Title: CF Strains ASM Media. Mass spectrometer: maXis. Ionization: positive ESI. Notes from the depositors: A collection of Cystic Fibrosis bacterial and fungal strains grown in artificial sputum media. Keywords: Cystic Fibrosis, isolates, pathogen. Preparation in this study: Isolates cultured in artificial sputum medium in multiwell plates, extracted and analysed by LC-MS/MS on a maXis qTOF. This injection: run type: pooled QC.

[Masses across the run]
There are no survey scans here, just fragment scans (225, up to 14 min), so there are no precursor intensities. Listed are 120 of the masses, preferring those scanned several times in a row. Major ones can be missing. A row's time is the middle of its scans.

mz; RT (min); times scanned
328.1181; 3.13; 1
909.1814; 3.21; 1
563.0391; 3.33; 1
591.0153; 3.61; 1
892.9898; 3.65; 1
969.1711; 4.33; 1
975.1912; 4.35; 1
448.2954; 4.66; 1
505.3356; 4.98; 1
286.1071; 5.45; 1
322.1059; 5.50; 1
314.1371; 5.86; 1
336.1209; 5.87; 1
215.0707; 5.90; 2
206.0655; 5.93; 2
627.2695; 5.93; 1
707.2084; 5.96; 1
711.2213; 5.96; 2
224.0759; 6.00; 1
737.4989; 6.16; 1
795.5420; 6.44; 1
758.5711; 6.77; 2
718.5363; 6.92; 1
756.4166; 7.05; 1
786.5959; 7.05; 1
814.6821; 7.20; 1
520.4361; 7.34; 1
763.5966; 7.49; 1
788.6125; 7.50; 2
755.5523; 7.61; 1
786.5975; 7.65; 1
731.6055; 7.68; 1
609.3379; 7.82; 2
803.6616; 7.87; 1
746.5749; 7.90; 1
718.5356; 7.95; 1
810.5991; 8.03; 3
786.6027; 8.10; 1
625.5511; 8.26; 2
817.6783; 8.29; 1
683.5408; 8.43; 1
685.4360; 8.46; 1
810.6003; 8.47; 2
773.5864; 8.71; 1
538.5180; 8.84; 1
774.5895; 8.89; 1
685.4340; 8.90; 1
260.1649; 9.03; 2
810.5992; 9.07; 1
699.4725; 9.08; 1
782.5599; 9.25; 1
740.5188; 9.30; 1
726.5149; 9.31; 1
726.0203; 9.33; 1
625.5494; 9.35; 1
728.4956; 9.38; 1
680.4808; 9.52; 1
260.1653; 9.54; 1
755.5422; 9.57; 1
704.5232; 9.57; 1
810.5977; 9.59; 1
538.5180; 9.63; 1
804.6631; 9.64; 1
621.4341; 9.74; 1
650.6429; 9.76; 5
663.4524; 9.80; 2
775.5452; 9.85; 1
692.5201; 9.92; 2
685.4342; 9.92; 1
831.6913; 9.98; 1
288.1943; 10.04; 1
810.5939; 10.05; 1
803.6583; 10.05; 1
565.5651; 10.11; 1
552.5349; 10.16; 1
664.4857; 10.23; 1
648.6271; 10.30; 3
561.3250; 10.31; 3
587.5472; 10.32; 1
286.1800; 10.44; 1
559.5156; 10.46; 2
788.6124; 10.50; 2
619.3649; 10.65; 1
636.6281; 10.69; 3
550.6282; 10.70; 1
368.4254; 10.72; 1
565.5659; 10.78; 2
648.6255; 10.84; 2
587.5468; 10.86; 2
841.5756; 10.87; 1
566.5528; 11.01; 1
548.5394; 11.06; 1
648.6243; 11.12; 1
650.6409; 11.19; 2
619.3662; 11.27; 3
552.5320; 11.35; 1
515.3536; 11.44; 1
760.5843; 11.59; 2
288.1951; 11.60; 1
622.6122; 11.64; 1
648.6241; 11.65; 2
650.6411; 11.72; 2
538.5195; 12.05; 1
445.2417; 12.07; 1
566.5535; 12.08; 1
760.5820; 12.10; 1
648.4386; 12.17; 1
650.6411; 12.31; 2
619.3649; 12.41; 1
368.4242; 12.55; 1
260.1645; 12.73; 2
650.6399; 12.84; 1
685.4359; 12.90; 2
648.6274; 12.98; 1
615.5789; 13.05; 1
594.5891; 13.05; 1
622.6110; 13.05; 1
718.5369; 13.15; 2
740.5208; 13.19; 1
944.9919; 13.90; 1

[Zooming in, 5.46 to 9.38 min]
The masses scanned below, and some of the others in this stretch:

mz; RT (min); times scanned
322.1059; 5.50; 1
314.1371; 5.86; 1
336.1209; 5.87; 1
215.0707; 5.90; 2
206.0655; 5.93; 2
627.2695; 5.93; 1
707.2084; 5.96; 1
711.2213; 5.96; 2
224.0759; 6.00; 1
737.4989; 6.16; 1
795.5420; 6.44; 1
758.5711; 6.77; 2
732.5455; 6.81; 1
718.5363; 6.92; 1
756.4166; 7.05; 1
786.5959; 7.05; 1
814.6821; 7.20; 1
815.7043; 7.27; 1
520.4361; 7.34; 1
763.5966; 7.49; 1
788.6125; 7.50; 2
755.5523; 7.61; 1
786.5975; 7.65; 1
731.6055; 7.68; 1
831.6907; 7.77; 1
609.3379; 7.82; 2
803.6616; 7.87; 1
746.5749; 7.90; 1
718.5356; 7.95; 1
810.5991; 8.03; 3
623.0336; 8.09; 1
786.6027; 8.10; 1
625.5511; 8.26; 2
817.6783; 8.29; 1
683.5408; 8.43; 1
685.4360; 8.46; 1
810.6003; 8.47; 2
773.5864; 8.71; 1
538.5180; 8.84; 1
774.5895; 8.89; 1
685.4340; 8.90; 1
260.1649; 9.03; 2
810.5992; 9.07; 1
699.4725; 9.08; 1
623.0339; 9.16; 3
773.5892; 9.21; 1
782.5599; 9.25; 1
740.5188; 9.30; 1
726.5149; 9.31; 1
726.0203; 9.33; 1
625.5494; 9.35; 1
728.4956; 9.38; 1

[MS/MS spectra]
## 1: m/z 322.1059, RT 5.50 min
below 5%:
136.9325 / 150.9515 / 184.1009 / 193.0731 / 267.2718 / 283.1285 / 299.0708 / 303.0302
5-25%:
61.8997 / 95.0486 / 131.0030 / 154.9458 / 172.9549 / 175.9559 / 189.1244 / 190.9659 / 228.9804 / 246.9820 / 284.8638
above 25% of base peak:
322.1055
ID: Ion formula C17H17NNaO4+; adduct and structure open. Another ion of the same compound would help confirm this.

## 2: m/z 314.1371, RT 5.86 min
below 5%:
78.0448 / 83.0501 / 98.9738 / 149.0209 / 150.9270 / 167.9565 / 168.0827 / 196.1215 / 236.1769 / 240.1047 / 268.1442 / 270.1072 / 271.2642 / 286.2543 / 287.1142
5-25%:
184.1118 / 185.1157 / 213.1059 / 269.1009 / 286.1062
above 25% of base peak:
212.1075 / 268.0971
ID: [M+H]+ of C18H19NO4: Coumarin 314, CCOC(=O)c1cc2cc3c4c(c2oc1=O)CCCN4CCC3. Class: Coumarins and derivatives.
Assigned peaks:
  83.0501: C5H7O+
  184.1118: C13H14N+
  212.1075: C14H14NO+
  268.0971: C16H14NO3+ (C2H6O lost)
  286.1062: C16H16NO4+ (C2H4 lost)
Structure candidates for C18H19NO4 [M+H]+, most likely first:
  Coumarin 314, CCOC(=O)c1cc2cc3c4c(c2oc1=O)CCCN4CCC3, p=90%
  other, p=10%

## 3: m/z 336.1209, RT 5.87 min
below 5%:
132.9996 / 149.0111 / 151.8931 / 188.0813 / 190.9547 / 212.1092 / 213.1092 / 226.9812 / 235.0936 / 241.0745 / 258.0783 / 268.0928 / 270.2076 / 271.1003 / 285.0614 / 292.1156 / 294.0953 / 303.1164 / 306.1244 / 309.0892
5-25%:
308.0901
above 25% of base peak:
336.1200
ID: Elutes with scan 2, and the two masses fit one molecule, C18H19NO4, as [M+H]+ there and [M+Na]+ here. The ion is then C18H19NNaO4+.

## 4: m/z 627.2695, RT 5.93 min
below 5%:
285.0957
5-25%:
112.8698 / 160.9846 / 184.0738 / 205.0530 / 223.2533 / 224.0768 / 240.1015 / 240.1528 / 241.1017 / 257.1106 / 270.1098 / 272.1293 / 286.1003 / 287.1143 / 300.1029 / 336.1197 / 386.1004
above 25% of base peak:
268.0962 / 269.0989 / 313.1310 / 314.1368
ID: Comes out with scan 2, and together they fit one molecule, C18H19NO4, as [M+H]+ there and [2M+H]+ here. Likely Coumarin 314, CCOC(=O)c1cc2cc3c4c(c2oc1=O)CCCN4CCC3 (C18H19NO4, [2M+H]+). Another ion of the same compound would help confirm this.
Assigned peaks:
  224.0768: C7H14NO7+
  240.1015: C15H14NO2+ from *c1cc2cc3c4c(c2oc1=O)CCCN4CCC3
  268.0962: C16H14NO3+ from *C(=O)c1cc2cc3c4c(c2oc1=O)CCCN4CCC3
  272.1293: C16H18NO3+
  285.0957: C13H17O7+
  287.1143: C13H19O7+
  300.1029: C20H14NO2+
  386.1004: C23H16NO5+

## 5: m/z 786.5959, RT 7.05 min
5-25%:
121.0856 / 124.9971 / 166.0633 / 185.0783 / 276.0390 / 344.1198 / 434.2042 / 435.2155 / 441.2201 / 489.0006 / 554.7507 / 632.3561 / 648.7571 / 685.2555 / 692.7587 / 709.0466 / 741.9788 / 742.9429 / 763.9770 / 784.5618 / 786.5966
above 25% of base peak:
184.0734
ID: Best ion formula, uncertain: C44H85NO8P+. Class: Glycerophospholipids.
Assigned peaks:
  121.0856: C5H13O3+
  166.0633: C5H13NO3P+
  184.0734: C5H15NO4P+
  435.2155: C20H36O8P+
  786.5966: C44H85NO8P+ (precursor)

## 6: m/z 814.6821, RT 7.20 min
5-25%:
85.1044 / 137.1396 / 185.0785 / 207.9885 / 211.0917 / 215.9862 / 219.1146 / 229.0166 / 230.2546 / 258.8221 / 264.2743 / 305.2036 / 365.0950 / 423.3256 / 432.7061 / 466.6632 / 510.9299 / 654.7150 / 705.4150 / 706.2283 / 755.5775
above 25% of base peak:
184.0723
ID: Best ion formula, uncertain: C47H94N2O6P+. What was isolated is the M+1 isotope of that ion.

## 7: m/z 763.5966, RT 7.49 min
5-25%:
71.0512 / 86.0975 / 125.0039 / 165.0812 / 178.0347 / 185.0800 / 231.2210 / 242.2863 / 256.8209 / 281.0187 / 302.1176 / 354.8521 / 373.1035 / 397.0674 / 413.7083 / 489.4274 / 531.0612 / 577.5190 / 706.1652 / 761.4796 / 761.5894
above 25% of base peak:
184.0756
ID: Likely the lipid PC 33:1 (C41H80NO8P, [M+NH4]+).
Assigned peaks:
  86.0975: C5H12N+
  184.0756: C12H10NO+
  242.2863: C16H36N+
  489.4274: C27H57N2O5+

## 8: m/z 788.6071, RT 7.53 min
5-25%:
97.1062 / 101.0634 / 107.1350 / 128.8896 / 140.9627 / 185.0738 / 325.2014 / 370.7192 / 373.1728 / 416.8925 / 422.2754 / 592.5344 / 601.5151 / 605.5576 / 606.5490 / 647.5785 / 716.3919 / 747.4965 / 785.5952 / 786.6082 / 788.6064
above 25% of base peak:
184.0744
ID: Best ion formula, uncertain: C44H85NO8P+. What was isolated is the M+2 isotope of that ion.

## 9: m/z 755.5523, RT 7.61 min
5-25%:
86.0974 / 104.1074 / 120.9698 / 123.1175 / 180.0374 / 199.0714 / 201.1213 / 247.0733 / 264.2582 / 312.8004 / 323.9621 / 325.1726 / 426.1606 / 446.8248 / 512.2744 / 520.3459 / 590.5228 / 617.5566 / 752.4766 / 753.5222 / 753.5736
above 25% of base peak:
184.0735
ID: Low-mass fragments fit 123.1175 C9H15+, 104.1074 C5H14NO+, 86.0974 C5H12N+. No formula scored well. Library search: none.

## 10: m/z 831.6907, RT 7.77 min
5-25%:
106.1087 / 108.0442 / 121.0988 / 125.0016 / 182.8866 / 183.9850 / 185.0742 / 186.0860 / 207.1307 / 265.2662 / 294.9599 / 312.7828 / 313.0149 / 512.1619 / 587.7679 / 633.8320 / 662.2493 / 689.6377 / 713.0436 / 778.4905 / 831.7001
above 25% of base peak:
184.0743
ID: Best ion formula, uncertain: C47H96N2O7P+.
Assigned peaks:
  108.0442: C6H6NO+
  265.2662: C17H33N2+
  831.7001: C47H96N2O7P+ (precursor)

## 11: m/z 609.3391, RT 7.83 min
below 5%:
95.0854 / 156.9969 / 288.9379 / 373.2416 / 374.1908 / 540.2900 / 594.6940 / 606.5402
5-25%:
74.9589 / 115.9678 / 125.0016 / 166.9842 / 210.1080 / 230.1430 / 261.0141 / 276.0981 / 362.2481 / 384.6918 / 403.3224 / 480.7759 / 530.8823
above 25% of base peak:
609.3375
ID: Best ion formula, uncertain: C34H50NaO8+. Another ion of the same compound would help confirm this.

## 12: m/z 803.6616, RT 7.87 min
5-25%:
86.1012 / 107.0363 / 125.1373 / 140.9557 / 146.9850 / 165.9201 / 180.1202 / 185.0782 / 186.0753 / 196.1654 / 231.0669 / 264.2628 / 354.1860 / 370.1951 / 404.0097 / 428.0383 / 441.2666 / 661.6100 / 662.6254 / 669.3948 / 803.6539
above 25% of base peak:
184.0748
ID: Best ion formula, uncertain: C45H92N2O7P+.
Assigned peaks:
  146.9850: C4H4O4P+
  186.0753: C8H12NO4+
  662.6254: C39H85NO4P+

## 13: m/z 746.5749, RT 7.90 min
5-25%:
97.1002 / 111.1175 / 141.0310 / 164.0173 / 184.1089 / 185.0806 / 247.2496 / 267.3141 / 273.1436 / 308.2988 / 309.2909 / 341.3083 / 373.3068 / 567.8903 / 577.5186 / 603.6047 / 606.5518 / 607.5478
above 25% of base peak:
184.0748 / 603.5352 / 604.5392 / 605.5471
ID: C41H81NO8P+; most likely C41H80NO8P as [M+H]+. No structure assigned. Class: Glycerophospholipids.
Assigned peaks:
  97.1002: C7H13+
  111.1175: C8H15+
  141.0310: C3H10O4P+
  184.1089: C6H19NO3P+
  577.5186: C37H69O4+
  603.5352: C39H71O4+
  604.5392: C35H75NO4P+
  605.5471: C39H73O4+

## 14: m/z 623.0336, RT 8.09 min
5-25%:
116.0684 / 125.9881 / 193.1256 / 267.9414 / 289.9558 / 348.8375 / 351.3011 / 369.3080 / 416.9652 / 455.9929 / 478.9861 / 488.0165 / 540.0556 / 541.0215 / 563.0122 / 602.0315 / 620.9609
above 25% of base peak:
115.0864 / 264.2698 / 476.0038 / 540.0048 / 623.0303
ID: Neutral losses: C2H4O2 to 563.0122. Low-mass fragments fit 115.0864 C5H11N2O+. No formula scored well. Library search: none.

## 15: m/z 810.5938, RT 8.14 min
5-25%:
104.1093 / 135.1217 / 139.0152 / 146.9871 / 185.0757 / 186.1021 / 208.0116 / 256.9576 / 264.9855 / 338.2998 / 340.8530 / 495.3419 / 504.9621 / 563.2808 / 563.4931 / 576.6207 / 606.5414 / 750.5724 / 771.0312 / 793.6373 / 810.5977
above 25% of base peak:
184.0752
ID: Tentatively the lipid PC 38:4 (C46H84NO8P, [M+H]+). This scan alone may not settle the call.
Assigned peaks:
  139.0152: C3H8O4P+
  184.0752: C12H10NO+
  495.3419: C25H52O7P+
  810.5977: C46H85NO8P+ (precursor)

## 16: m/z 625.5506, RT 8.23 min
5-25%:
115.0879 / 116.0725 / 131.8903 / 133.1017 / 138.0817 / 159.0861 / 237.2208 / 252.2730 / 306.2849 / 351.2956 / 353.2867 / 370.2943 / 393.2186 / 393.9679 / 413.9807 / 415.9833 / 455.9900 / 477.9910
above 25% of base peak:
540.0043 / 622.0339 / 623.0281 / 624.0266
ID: Low-mass fragments fit 133.1017 C10H13+, 115.0879 C5H11N2O+. No formula scored well. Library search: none.

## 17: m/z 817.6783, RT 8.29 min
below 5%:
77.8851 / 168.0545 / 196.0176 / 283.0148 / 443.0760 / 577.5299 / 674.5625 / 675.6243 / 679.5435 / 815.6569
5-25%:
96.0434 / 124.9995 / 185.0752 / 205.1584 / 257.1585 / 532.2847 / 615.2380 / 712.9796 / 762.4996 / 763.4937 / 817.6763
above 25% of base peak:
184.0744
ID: Likely the lipid PC O-38:2 (C46H90NO7P, [M+NH4]+).
Assigned peaks:
  96.0434: C5H6NO+
  205.1584: C14H21O+
  679.5435: C36H76N2O7P+
  817.6763: C46H94N2O7P+ (precursor)

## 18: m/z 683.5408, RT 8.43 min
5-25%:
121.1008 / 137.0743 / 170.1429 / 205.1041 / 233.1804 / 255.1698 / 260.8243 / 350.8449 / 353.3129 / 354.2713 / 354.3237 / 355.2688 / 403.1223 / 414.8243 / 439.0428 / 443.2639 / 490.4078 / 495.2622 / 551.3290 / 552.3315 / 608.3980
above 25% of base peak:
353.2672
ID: Best ion formula, uncertain: C38H76NaO8+. This scan alone may not settle the call.
Assigned peaks:
  121.1008: C9H13+
  443.2639: C21H40NaO8+

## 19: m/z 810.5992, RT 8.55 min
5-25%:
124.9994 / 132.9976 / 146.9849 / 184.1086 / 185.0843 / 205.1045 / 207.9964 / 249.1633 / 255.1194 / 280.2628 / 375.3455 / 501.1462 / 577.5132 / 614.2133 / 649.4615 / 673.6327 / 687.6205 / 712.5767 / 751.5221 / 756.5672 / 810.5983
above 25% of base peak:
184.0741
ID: Likely the lipid PC 38:4 (C46H84NO8P, [M+H]+).
Assigned peaks:
  124.9994: C2H6O4P+
  146.9849: C4H4O4P+
  184.0741: C5H15NO4P+
  184.1086: C6H19NO3P+
  280.2628: C18H34NO+
  375.3455: C22H47O4+
  649.4615: C38H66O6P+
  751.5221: C43H76O8P+ (C3H9N lost)
  756.5672: C46H79NO5P+ (3 H2O lost)
  810.5983: C46H85NO8P+ (precursor)

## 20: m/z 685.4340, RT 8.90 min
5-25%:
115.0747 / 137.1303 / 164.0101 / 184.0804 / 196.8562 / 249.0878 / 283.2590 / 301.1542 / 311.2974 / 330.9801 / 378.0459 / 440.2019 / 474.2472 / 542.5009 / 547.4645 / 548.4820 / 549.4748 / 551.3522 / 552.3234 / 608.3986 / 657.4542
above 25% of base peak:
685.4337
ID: Best ion formula, uncertain: C42H63NaO4P+. Another ion of the same compound would help confirm this.

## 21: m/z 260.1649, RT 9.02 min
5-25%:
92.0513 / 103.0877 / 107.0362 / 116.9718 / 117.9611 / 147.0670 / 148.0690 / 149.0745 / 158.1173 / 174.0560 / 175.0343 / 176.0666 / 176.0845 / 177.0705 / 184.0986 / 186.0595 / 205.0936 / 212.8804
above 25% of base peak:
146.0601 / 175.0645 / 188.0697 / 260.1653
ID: C16H22NO2+; most likely C16H21NO2 as [M+H]+. No structure assigned.

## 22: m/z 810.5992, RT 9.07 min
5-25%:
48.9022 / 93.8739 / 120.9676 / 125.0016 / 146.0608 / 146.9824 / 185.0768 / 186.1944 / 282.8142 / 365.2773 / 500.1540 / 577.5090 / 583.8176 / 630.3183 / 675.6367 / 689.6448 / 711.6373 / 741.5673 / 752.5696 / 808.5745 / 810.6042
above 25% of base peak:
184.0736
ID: C46H85NO8P+; most likely C46H84NO8P as [M+H]+. No structure assigned. Class: Glycerophospholipids.
Assigned peaks:
  120.9676: C2H2O4P+
  146.0608: C9H8NO+
  184.0736: C5H15NO4P+
  689.6448: C45H85O4+
  810.6042: C46H85NO8P+ (precursor)

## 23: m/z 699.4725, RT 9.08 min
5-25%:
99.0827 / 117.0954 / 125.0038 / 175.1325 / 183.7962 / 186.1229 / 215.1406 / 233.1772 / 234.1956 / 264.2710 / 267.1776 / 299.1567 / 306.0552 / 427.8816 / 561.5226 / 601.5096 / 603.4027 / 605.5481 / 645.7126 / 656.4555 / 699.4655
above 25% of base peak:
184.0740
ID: Best ion formula, uncertain: C37H68N2O8P+.
Assigned peaks:
  175.1325: C9H19O3+
  184.0740: C5H15NO4P+
  215.1406: C10H19N2O3+
  699.4655: C37H68N2O8P+ (precursor)

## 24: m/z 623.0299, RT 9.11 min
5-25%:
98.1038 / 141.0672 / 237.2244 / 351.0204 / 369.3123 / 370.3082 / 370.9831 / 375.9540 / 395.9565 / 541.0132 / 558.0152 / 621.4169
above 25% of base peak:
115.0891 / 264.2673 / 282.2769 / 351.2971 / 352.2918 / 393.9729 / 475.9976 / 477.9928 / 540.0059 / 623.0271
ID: No formula scored well. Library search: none.

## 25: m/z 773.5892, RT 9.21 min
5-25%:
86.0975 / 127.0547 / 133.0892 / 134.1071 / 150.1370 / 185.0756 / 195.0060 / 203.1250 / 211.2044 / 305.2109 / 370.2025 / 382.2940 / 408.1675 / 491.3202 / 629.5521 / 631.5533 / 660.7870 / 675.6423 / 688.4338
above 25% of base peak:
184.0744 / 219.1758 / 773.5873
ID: Low-mass fragments fit 127.0547 C10H7+, 86.0975 C5H12N+. No formula scored well. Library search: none.

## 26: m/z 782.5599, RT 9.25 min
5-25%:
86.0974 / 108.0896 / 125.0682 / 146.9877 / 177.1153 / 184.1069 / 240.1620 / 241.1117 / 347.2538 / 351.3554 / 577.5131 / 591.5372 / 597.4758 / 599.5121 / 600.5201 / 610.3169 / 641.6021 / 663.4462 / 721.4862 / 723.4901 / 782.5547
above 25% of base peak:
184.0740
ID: Neutral losses: C3H9N to 723.4901. Low-mass fragments fit 86.0974 C5H12N+. No formula scored well. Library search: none.

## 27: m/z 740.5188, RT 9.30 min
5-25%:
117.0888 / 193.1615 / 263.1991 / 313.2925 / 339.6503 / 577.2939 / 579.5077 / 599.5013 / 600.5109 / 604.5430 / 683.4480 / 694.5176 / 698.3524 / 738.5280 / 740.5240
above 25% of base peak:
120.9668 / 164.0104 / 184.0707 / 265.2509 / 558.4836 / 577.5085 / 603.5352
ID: Best ion formula, uncertain: C41H75NO8P+. This scan alone may not settle the call.
Assigned peaks:
  164.0104: C4H7NO4P+
  263.1991: C17H27O2+
  265.2509: C18H33O+
  599.5013: C39H67O4+
  600.5109: C35H71NO4P+
  603.5352: C39H71O4+
  694.5176: C40H73NO6P+ (CH2O2 lost)
  740.5240: C41H75NO8P+ (precursor)

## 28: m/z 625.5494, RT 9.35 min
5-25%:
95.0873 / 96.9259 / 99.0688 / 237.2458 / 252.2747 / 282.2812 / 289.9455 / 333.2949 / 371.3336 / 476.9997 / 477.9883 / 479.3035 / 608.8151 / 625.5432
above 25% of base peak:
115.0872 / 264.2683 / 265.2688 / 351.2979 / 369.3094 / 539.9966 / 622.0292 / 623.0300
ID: Low-mass fragments fit 115.0872 C5H11N2O+. No formula scored well. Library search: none.

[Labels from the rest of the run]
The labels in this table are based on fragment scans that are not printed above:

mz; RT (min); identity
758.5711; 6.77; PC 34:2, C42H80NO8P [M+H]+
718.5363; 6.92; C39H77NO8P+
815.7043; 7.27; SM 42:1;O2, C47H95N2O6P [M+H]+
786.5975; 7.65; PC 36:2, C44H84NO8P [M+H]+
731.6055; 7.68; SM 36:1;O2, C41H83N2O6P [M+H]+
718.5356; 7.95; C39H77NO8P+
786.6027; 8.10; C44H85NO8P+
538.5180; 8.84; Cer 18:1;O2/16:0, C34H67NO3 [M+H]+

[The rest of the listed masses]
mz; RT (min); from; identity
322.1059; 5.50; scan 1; probably C17H17NNaO4+
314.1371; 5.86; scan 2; Coumarin 314, C18H19NO4 [M+H]+, usually a lab contaminant
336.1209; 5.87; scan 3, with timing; probably [M+Na]+ of the molecule that gives 314.1371 (Coumarin 314), usually a lab contaminant
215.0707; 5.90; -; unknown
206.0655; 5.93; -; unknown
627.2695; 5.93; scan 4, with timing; probably [2M+H]+ of the molecule that gives 314.1371 (Coumarin 314), usually a lab contaminant
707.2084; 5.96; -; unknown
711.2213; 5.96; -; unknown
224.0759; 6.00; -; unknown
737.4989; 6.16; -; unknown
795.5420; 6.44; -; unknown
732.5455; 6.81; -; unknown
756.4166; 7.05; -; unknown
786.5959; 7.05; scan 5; tentatively C44H85NO8P+
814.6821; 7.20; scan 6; perhaps an isotope peak of C47H94N2O6P+
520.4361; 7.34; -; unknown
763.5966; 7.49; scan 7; likely PC 33:1, C41H80NO8P [M+NH4]+
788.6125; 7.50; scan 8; perhaps an isotope peak of C44H85NO8P+
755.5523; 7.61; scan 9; unknown
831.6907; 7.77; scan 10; tentatively C47H96N2O7P+
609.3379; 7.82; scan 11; tentatively C34H50NaO8+
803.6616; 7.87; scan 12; tentatively C45H92N2O7P+
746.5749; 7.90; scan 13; probably C41H80NO8P [M+H]+
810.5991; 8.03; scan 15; tentatively PC 38:4, C46H84NO8P [M+H]+
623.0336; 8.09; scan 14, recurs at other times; unknown (perhaps background, or a peak's tail)
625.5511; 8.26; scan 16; unknown
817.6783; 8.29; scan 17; likely PC O-38:2, C46H90NO7P [M+NH4]+
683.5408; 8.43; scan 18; tentatively C38H76NaO8+
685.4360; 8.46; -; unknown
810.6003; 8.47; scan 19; likely PC 38:4, C46H84NO8P [M+H]+
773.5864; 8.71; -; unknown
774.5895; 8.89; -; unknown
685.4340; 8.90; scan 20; tentatively C42H63NaO4P+
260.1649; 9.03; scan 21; probably C16H21NO2 [M+H]+
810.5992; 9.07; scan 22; probably C46H84NO8P [M+H]+
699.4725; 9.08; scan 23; tentatively C37H68N2O8P+
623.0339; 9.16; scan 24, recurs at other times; unknown (perhaps background, or a peak's tail)
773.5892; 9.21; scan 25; unknown
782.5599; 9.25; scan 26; unknown
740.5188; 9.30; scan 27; tentatively C41H75NO8P+
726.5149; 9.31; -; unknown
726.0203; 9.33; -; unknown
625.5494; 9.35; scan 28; unknown
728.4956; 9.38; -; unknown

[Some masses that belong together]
- At 5.86 min, 3 masses probably come from one molecule, Coumarin 314 (C18H19NO4), usually a lab contaminant: 314.1371 [M+H]+, 336.1209 [M+Na]+ and 627.2695 [2M+H]+.